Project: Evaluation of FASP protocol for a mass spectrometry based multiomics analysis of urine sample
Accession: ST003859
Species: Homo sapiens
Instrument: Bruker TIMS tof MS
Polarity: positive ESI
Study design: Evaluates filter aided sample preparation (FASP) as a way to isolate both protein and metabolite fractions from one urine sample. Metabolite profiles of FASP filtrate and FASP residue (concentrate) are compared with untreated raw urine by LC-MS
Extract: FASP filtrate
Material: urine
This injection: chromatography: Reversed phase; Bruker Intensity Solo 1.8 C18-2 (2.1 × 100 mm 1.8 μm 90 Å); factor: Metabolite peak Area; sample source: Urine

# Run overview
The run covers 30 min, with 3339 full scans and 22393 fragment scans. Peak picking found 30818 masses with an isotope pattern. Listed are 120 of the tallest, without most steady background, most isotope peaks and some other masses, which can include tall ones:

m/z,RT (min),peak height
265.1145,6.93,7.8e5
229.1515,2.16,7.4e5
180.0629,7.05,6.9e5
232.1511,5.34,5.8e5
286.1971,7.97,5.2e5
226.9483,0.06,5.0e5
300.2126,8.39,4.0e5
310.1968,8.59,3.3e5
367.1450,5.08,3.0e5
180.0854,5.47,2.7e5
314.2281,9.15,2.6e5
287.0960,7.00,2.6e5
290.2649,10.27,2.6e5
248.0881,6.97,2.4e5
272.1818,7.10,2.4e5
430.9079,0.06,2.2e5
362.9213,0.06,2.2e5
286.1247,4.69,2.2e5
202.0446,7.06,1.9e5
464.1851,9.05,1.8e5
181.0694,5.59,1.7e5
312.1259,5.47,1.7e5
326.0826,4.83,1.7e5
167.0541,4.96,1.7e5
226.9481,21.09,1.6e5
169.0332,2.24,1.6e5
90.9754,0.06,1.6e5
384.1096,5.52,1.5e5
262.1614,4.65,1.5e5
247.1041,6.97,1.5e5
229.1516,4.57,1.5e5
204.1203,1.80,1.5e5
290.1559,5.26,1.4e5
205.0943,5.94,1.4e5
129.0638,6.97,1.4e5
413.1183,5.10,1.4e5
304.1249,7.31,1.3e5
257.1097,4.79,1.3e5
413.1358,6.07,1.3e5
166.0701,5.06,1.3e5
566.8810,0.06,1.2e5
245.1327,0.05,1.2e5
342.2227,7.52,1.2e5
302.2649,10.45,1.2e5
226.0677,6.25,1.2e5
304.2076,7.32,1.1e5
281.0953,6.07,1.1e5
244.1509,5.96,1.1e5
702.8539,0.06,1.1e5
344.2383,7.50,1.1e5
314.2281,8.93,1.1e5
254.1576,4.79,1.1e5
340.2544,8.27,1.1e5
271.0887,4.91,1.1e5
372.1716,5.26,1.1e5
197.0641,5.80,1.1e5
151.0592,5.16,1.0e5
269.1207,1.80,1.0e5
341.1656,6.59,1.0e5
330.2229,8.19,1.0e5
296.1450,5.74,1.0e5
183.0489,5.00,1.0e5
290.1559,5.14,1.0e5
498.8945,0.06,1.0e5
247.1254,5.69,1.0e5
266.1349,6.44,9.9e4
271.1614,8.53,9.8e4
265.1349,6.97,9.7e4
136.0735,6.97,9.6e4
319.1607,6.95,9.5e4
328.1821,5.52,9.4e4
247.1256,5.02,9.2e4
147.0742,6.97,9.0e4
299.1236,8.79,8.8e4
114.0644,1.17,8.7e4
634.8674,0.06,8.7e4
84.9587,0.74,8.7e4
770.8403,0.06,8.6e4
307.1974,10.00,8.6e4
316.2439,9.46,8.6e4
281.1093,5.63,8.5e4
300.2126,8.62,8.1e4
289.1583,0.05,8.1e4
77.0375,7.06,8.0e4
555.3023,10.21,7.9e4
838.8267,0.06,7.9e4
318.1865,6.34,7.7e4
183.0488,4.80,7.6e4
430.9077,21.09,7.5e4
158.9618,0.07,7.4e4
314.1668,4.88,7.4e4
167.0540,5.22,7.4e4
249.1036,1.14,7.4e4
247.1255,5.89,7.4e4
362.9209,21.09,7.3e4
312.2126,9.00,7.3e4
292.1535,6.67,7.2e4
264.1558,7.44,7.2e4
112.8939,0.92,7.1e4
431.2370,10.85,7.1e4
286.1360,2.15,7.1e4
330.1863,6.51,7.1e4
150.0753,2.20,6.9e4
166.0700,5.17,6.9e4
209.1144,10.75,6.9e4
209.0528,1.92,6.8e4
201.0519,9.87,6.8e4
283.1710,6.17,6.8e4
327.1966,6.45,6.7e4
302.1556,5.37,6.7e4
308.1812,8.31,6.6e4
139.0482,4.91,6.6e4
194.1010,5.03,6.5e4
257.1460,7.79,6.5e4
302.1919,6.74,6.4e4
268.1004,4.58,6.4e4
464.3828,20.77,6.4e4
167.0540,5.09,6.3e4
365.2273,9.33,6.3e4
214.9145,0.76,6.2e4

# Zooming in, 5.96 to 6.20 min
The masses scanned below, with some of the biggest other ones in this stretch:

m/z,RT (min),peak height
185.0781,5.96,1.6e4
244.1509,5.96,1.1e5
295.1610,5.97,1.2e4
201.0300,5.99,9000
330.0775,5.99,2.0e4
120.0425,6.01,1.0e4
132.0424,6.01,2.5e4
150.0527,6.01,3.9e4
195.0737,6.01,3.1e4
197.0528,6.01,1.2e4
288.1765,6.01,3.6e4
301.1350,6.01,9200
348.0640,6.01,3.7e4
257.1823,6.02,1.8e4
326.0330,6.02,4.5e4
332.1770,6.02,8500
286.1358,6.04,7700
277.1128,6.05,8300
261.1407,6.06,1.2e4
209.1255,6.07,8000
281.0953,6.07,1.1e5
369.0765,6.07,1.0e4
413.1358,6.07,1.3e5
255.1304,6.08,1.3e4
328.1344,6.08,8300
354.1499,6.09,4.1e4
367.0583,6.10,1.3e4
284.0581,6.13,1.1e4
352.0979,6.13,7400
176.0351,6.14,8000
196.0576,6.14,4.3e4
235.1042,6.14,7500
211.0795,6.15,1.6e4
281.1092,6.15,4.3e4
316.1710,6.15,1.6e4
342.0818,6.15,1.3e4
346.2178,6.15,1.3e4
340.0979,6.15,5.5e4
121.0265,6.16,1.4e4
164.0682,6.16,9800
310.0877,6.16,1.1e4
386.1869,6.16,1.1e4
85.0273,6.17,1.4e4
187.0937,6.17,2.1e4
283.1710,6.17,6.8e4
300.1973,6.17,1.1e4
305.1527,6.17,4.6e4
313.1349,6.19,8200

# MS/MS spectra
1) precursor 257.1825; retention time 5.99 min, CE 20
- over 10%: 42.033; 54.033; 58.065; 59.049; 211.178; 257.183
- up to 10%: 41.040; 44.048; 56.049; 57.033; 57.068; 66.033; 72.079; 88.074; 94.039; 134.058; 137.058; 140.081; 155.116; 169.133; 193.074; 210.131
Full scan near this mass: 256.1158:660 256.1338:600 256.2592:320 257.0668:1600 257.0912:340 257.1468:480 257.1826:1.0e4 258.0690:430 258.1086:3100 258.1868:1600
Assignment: Best ion formula, uncertain: C13H25N2O3+. A better scan would help confirm this.
Peak assignments:
41.040 = C3H5+
42.033 = C2H4N+
44.048 = C2H6N+
54.033 = C3H4N+
56.049 = C3H6N+
57.033 = C3H5O+
57.068 = C4H9+
58.065 = C3H8N+
59.049 = C3H7O+
66.033 = C4H4N+
72.079 = C4H10N+
88.074 = C4H10NO+
134.058 = C8H8NO+
137.058 = C8H9O2+
155.116 = C8H15N2O+
169.133 = C9H17N2O+ (C4H8O2 lost)
211.178 = C12H23N2O+ (CH2O2 lost)
257.183 = precursor

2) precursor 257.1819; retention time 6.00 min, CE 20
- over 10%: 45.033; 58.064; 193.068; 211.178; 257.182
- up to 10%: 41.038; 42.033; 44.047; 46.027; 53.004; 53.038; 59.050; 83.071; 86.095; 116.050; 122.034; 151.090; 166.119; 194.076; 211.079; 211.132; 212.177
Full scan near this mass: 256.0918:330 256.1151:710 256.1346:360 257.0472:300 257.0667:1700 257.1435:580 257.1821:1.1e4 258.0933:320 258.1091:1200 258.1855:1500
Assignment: Best ion formula, uncertain: C13H25N2O3+. A better scan would help confirm this.
Peak assignments:
41.038 = C3H5+
42.033 = C2H4N+
45.033 = C2H5O+
46.027 = CH4NO+
53.038 = C4H5+
58.064 = C3H8N+
59.050 = C3H7O+
86.095 = C5H12N+
116.050 = C8H6N+
211.132 = C12H19O3+ (CH6N2 lost)
211.178 = C12H23N2O+ (CH2O2 lost)
257.182 = precursor

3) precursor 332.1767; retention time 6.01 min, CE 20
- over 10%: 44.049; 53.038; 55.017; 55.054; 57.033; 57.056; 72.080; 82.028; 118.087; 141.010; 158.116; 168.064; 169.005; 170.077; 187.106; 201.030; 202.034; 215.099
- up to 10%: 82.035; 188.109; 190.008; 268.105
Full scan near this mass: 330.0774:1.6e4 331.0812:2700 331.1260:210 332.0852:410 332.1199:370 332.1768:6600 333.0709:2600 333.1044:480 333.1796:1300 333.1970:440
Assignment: Ion C14H26N3O6+, likely [M+H]+ of C14H25N3O6; structure open.
Peak assignments:
44.049 = C2H6N+
53.038 = C4H5+
55.017 = C3H3O+
55.054 = C4H7+
57.033 = C3H5O+
72.080 = C4H10N+
82.028 = C4H4NO+
118.087 = C5H12NO2+
158.116 = C8H16NO2+
168.064 = C8H10NO3+
170.077 = C3H12N3O5+
187.106 = C8H15N2O3+
190.008 = C4H4N3O6+

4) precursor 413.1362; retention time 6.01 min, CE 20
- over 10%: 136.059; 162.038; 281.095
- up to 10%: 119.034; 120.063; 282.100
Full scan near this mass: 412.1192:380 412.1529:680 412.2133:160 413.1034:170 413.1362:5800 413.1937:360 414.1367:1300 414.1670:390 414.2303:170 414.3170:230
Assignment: Likely N6-Threonylcarbamoyladenosine, CC(O)C(NC(=O)Nc1ncnc2c1ncn2C1OC(CO)C(O)C1O)C(=O)O (C15H20N6O8, [M+H]+). Class: Purine nucleosides.
Candidates for C15H20N6O8 [M+H]+, with the chance of each:
N6-Threonylcarbamoyladenosine, CC(O)C(NC(=O)Nc1ncnc2c1ncn2C1OC(CO)C(O)C1O)C(=O)O: 0.73
something else: 0.27

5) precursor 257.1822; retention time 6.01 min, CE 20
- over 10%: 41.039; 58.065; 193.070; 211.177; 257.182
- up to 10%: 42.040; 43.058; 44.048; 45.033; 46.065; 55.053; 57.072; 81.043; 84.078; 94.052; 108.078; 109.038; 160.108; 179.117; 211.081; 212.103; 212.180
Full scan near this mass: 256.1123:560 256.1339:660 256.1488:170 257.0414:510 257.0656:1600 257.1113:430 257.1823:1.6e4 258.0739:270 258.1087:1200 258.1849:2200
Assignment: Best ion formula, uncertain: C13H25N2O3+. A better scan would help confirm this.
Peak assignments:
41.039 = C3H5+
44.048 = C2H6N+
45.033 = C2H5O+
46.065 = C2H8N+
55.053 = C4H7+
58.065 = C3H8N+
81.043 = C4H5N2+
109.038 = C5H5N2O+
179.117 = C10H15N2O+
211.177 = C12H23N2O+ (CH2O2 lost)
257.182 = precursor

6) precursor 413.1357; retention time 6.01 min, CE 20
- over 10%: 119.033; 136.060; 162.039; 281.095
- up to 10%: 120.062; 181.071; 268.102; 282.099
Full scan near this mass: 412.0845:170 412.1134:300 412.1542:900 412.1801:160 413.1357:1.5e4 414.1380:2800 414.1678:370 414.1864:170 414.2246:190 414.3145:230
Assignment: Likely N6-Threonylcarbamoyladenosine, CC(O)C(NC(=O)Nc1ncnc2c1ncn2C1OC(CO)C(O)C1O)C(=O)O (C15H20N6O8, [M+H]+). Class: Purine nucleosides.
Candidates for C15H20N6O8 [M+H]+, with the chance of each:
N6-Threonylcarbamoyladenosine, CC(O)C(NC(=O)Nc1ncnc2c1ncn2C1OC(CO)C(O)C1O)C(=O)O: 0.74
something else: 0.26
Peak assignments:
119.033 = C4H7O4+

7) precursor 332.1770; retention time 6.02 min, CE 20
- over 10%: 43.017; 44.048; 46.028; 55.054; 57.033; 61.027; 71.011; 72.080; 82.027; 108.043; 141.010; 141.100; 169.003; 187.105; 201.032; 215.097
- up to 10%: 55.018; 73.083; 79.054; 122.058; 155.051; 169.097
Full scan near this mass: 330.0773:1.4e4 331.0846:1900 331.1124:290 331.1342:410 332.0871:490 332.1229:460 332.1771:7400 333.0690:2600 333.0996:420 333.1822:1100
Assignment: Ion C14H26N3O6+, likely [M+H]+ of C14H25N3O6; structure open.
Peak assignments:
43.017 = C2H3O+
44.048 = C2H6N+
46.028 = CH4NO+
55.018 = C3H3O+
55.054 = C4H7+
57.033 = C3H5O+
72.080 = C4H10N+
79.054 = C6H7+
82.027 = C4H4NO+
108.043 = C6H6NO+
122.058 = C7H8NO+
141.100 = C7H13N2O+
169.097 = C8H13N2O2+
187.105 = C8H15N2O3+

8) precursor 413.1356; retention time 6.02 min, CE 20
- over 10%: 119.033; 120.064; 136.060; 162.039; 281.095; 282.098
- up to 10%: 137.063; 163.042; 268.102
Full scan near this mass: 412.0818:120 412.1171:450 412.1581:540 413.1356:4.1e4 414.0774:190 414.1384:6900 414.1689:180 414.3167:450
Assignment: Likely N6-Threonylcarbamoyladenosine, CC(O)C(NC(=O)Nc1ncnc2c1ncn2C1OC(CO)C(O)C1O)C(=O)O (C15H20N6O8, [M+H]+). Class: Purine nucleosides.
Candidates for C15H20N6O8 [M+H]+, with the chance of each:
N6-Threonylcarbamoyladenosine, CC(O)C(NC(=O)Nc1ncnc2c1ncn2C1OC(CO)C(O)C1O)C(=O)O: 0.75
something else: 0.25
Peak assignments:
120.064 = C4H10NO3+ (*NC(C(=O)O)C(C)O)

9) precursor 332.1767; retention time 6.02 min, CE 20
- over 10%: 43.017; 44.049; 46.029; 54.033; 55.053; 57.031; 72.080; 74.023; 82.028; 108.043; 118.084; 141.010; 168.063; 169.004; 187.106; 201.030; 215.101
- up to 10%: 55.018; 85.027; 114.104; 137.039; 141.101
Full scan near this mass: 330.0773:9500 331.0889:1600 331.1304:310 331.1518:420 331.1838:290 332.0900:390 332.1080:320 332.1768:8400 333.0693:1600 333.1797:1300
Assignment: Ion C14H26N3O6+, likely [M+H]+ of C14H25N3O6; structure open.
Peak assignments:
43.017 = C2H3O+
44.049 = C2H6N+
46.029 = CH4NO+
54.033 = C3H4N+
55.018 = C3H3O+
55.053 = C4H7+
72.080 = C4H10N+
74.023 = C2H4NO2+
82.028 = C4H4NO+
85.027 = C4H5O2+
108.043 = C6H6NO+
118.084 = C5H12NO2+
141.101 = C7H13N2O+
168.063 = C8H10NO3+
187.106 = C8H15N2O3+
215.101 = C9H15N2O4+

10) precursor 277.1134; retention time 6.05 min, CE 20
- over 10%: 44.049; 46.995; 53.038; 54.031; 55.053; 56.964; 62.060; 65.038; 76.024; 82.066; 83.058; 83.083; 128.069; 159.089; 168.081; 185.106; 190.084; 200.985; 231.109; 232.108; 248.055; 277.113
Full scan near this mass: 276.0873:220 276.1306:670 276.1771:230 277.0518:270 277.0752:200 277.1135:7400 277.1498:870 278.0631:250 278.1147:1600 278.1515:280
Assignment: Composition C12H18N2NaO4+; not identified further. Another ion of the same compound would help confirm this.
Peak assignments:
44.049 = C2H6N+
53.038 = C4H5+
54.031 = CH5NNa+
55.053 = C4H7+
62.060 = C2H8NO+
65.038 = C5H5+
82.066 = C5H8N+
159.089 = C8H12N2Na+
185.106 = C12H13N2+
231.109 = C11H16N2NaO2+ (CH2O2 lost)
277.113 = precursor

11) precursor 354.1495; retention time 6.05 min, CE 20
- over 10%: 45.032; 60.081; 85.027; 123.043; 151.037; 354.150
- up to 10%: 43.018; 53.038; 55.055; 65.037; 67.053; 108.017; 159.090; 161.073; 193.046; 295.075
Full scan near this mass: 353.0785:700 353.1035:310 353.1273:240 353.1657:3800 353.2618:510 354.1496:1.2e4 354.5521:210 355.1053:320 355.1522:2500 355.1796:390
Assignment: Composition C17H24NO7+; not identified further.
Peak assignments:
43.018 = C2H3O+
45.032 = C2H5O+
53.038 = C4H5+
55.055 = C4H7+
60.081 = C3H10N+
65.037 = C5H5+
67.053 = C5H7+
85.027 = C4H5O2+
123.043 = C7H7O2+
151.037 = C8H7O3+
193.046 = C10H9O4+
354.150 = precursor

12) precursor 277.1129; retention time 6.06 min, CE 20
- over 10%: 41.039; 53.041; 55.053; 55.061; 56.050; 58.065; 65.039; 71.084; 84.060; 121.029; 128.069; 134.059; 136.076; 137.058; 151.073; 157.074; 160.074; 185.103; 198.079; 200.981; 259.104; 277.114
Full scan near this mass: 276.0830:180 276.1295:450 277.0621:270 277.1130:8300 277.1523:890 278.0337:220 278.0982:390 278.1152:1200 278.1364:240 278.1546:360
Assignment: Composition C12H18N2NaO4+; not identified further. Another ion of the same compound would help confirm this.
Peak assignments:
41.039 = C3H5+
55.053 = C4H7+
56.050 = C3H6N+
58.065 = C3H8N+
65.039 = C5H5+
71.084 = C5H11+
121.029 = C7H5O2+
134.059 = C8H8NO+
136.076 = C8H10NO+
185.103 = C10H14N2Na+ (C2H4O4 lost)
259.104 = C12H16N2NaO3+ (H2O lost)
277.114 = precursor

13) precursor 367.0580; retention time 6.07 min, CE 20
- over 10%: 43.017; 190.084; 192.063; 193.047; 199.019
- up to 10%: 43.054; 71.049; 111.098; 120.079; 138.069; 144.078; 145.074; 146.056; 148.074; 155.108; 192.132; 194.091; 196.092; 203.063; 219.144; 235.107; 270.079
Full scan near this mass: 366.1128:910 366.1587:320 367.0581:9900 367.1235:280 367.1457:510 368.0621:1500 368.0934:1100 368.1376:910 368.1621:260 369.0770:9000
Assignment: Small ions: 155.108 C9H15O2+, 43.054 C3H7+, 43.017 C2H3O+. Formula: undetermined. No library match.

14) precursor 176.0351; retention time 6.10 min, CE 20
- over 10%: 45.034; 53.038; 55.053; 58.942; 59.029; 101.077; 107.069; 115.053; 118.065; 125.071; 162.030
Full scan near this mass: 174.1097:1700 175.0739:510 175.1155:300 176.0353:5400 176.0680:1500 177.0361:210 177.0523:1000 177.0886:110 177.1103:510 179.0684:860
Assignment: Small ions: 55.053 C4H7+. Formula: undetermined. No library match.

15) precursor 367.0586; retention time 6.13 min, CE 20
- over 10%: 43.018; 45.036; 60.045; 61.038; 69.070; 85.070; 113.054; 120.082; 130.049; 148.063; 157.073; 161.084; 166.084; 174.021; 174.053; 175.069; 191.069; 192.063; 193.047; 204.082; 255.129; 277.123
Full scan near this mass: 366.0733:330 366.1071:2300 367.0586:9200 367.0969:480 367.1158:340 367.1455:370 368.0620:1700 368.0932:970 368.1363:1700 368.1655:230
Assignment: Small ions: 69.070 C5H9+, 60.045 C2H6NO+, 43.018 C2H3O+. Formula: undetermined. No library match.

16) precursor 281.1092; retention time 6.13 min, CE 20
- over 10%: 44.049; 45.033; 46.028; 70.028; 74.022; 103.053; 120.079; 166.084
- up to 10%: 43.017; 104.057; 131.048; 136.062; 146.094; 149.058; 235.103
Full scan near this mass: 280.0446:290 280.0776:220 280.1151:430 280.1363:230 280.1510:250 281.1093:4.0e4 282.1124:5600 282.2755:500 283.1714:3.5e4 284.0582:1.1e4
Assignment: Ion C13H17N2O5+, likely [M+H]+ of C13H16N2O5; structure open.
Candidates for C13H16N2O5 [M+H]+, with the chance of each:
beta-aspartyl-phenylalanine, NC(CC(=O)NC(Cc1ccccc1)C(=O)O)C(=O)O: 0.45
something else: 0.55
Peak assignments:
43.017 = C2H3O+
44.049 = C2H6N+
45.033 = C2H5O+
46.028 = CH4NO+
70.028 = C3H4NO+
74.022 = C2H4NO2+
103.053 = C8H7+
120.079 = C8H10N+
131.048 = C9H7O+
146.094 = C10H12N+
149.058 = C9H9O2+
166.084 = C9H12NO2+

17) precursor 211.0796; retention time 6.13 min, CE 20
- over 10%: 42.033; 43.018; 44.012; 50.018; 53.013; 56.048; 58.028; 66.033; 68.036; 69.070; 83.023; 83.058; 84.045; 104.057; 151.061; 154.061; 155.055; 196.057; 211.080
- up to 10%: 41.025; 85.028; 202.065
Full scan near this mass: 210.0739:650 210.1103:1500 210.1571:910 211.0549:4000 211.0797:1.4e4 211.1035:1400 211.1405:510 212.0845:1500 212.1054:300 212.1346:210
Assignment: [M+H]+ of C8H10N4O3; best candidate, uncertain: 1,3,7-trimethyluric acid, Cn1c(=O)c2c(nc(O)n2C)n(C)c1=O.
Candidates for C8H10N4O3 [M+H]+, with the chance of each:
1,3,7-trimethyluric acid, Cn1c(=O)c2c(nc(O)n2C)n(C)c1=O: 0.61
something else: 0.39
Peak assignments:
42.033 = C2H4N+
43.018 = C2H3O+
44.012 = CH2NO+
53.013 = C2HN2+
56.048 = C3H6N+
58.028 = C2H4NO+
66.033 = C4H4N+
69.070 = C5H9+
83.023 = C3H3N2O+
83.058 = C4H7N2+
84.045 = C4H6NO+
85.028 = C4H5O2+
151.061 = C6H7N4O+ (C2H4O2 lost)
154.061 = C6H8N3O2+ (C2H3NO lost)
155.055 = C5H7N4O2+ (C3H4O lost)
211.080 = precursor

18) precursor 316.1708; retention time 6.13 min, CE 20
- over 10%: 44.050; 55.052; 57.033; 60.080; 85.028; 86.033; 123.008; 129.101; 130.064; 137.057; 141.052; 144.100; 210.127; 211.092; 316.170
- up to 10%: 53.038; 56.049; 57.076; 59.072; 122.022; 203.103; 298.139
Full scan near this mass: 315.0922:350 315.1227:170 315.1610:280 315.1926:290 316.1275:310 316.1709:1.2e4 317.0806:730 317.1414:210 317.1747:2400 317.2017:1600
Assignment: Best ion formula, uncertain: C15H26NO6+. A better scan would help confirm this.
Peak assignments:
44.050 = C2H6N+
53.038 = C4H5+
55.052 = C4H7+
56.049 = C3H6N+
57.033 = C3H5O+
60.080 = C3H10N+
85.028 = C4H5O2+
122.022 = C6H4NO2+
130.064 = C9H8N+
144.100 = C7H14NO2+
203.103 = C13H15O2+

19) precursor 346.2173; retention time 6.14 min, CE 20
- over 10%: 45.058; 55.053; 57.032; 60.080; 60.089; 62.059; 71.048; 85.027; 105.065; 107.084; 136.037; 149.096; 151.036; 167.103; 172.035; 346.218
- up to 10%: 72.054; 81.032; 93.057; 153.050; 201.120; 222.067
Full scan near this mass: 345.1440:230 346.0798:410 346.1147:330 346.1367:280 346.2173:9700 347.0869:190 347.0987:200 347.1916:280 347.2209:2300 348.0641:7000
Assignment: Best ion formula, uncertain: C17H32NO6+. A better scan would help confirm this.
Peak assignments:
55.053 = C4H7+
57.032 = C3H5O+
60.080 = C3H10N+
62.059 = C2H8NO+
71.048 = C4H7O+
81.032 = C5H5O+
85.027 = C4H5O2+
107.084 = C8H11+
136.037 = C7H6NO2+
149.096 = C10H13O+
151.036 = C8H7O3+
346.218 = precursor

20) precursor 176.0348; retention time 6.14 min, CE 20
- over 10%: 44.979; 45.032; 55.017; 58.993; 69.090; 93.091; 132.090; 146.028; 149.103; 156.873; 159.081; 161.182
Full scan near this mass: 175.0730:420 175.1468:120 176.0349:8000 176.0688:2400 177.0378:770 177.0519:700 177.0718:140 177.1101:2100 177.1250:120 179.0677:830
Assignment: Small ions: 55.017 C3H3O+, 45.032 C2H5O+. Formula: undetermined. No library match.

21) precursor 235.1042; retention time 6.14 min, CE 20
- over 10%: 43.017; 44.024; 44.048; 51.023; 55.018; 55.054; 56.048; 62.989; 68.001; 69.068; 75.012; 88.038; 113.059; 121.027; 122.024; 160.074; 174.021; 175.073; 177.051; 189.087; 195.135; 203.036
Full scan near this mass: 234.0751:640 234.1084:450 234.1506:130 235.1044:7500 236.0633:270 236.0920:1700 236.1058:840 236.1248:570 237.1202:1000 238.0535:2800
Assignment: Best ion formula, uncertain: C12H15N2O3+. A better scan would help confirm this.
Peak assignments:
43.017 = C2H3O+
44.048 = C2H6N+
51.023 = C4H3+
55.018 = C3H3O+
55.054 = C4H7+
56.048 = C3H6N+
69.068 = C5H9+
88.038 = C3H6NO2+
113.059 = C6H9O2+
121.027 = C7H5O2+
122.024 = C6H4NO2+
160.074 = C10H10NO+ (C2H5NO2 lost)
175.073 = C11H11O2+ (CH4N2O lost)

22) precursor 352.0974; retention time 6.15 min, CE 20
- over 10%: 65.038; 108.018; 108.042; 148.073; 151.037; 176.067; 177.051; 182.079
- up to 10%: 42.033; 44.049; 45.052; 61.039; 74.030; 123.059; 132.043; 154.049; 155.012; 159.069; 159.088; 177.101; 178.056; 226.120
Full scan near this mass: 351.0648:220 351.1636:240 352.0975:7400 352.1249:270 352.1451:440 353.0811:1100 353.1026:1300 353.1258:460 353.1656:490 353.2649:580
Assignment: Losses from the precursor: C6H8O6 to 176.067. Small ions: 44.049 C2H6N+, 42.033 C2H4N+. Tentative formulas, best first: C12H22N3O5S2+, score 0.24; C11H18N3O10+, score 0.24; C15H18N3O5S+, score 0.09. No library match.

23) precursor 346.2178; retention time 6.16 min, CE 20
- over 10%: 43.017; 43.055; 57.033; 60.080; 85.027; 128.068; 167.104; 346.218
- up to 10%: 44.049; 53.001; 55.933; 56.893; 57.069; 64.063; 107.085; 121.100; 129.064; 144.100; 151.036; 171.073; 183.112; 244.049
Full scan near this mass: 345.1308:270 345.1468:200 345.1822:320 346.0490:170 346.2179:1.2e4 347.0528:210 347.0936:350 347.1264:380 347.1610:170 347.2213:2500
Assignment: Best ion formula, uncertain: C17H32NO6+. A better scan would help confirm this.
Peak assignments:
43.017 = C2H3O+
43.055 = C3H7+
44.049 = C2H6N+
53.001 = C3HO+
57.033 = C3H5O+
57.069 = C4H9+
60.080 = C3H10N+
85.027 = C4H5O2+
107.085 = C8H11+
121.100 = C9H13+
128.068 = C6H10NO2+
144.100 = C7H14NO2+
346.218 = precursor

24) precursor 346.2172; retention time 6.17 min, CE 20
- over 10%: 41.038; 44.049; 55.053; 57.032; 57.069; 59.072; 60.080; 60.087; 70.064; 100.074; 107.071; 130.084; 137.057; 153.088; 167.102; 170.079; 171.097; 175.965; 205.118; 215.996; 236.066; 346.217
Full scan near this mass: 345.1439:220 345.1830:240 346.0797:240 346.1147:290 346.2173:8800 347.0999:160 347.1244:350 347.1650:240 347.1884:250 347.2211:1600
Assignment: Best ion formula, uncertain: C17H32NO6+. A better scan would help confirm this.
Peak assignments:
41.038 = C3H5+
44.049 = C2H6N+
55.053 = C4H7+
57.032 = C3H5O+
57.069 = C4H9+
60.080 = C3H10N+
70.064 = C4H8N+
100.074 = C5H10NO+
107.071 = C4H11O3+
130.084 = C6H12NO2+
137.057 = C8H9O2+
153.088 = C9H13O2+
170.079 = C8H12NO3+
346.217 = precursor

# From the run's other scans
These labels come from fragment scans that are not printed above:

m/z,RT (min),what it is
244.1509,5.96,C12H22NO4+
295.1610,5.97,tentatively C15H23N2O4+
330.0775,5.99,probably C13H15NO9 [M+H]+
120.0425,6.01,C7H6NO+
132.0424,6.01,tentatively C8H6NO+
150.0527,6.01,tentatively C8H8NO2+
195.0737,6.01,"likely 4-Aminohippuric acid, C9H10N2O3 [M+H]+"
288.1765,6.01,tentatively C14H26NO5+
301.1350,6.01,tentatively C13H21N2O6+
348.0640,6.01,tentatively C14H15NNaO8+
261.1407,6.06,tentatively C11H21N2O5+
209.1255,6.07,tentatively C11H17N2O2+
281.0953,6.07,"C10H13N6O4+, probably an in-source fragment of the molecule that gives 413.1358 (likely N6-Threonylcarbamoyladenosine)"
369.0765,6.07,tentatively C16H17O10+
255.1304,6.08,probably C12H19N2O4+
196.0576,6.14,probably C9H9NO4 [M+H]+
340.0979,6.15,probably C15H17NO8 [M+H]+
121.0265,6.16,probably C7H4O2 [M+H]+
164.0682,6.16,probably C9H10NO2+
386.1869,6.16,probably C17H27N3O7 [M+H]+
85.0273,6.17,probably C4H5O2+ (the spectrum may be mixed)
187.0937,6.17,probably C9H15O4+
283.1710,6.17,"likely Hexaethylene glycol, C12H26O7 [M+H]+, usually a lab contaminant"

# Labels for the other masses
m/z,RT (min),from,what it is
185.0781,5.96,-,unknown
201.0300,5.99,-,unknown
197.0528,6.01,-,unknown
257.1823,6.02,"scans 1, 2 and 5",tentatively C13H25N2O3+
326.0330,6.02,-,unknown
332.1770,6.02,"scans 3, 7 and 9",probably C14H25N3O6 [M+H]+
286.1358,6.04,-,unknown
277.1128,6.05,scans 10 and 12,probably C12H18N2NaO4+
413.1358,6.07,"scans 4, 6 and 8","likely N6-Threonylcarbamoyladenosine, C15H20N6O8 [M+H]+"
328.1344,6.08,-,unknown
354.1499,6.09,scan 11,C17H24NO7+
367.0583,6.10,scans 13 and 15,unknown
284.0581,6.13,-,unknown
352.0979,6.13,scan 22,unknown
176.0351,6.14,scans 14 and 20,unknown
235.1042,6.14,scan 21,tentatively C12H15N2O3+
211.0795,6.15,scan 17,"tentatively 1,3,7-trimethyluric acid, C8H10N4O3 [M+H]+"
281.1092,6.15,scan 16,probably C13H16N2O5 [M+H]+
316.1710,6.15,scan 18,tentatively C15H26NO6+
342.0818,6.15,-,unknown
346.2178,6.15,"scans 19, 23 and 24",tentatively C17H32NO6+
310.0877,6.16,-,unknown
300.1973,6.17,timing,"probably [M+NH4]+ of the molecule that gives 283.1710 (likely Hexaethylene glycol), usually a lab contaminant"
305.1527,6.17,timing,"probably [M+Na]+ of the molecule that gives 283.1710 (likely Hexaethylene glycol), usually a lab contaminant"
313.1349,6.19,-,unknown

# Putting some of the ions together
- At 6.07 min, 2 masses probably come from one molecule, likely N6-Threonylcarbamoyladenosine (C15H20N6O8): 413.1358 [M+H]+ and 281.0953 fragment.
- At 6.17 min, 3 masses probably come from one molecule, likely Hexaethylene glycol (C12H26O7), usually a lab contaminant: 283.1710 [M+H]+, 305.1527 [M+Na]+ and 300.1973 [M+NH4]+.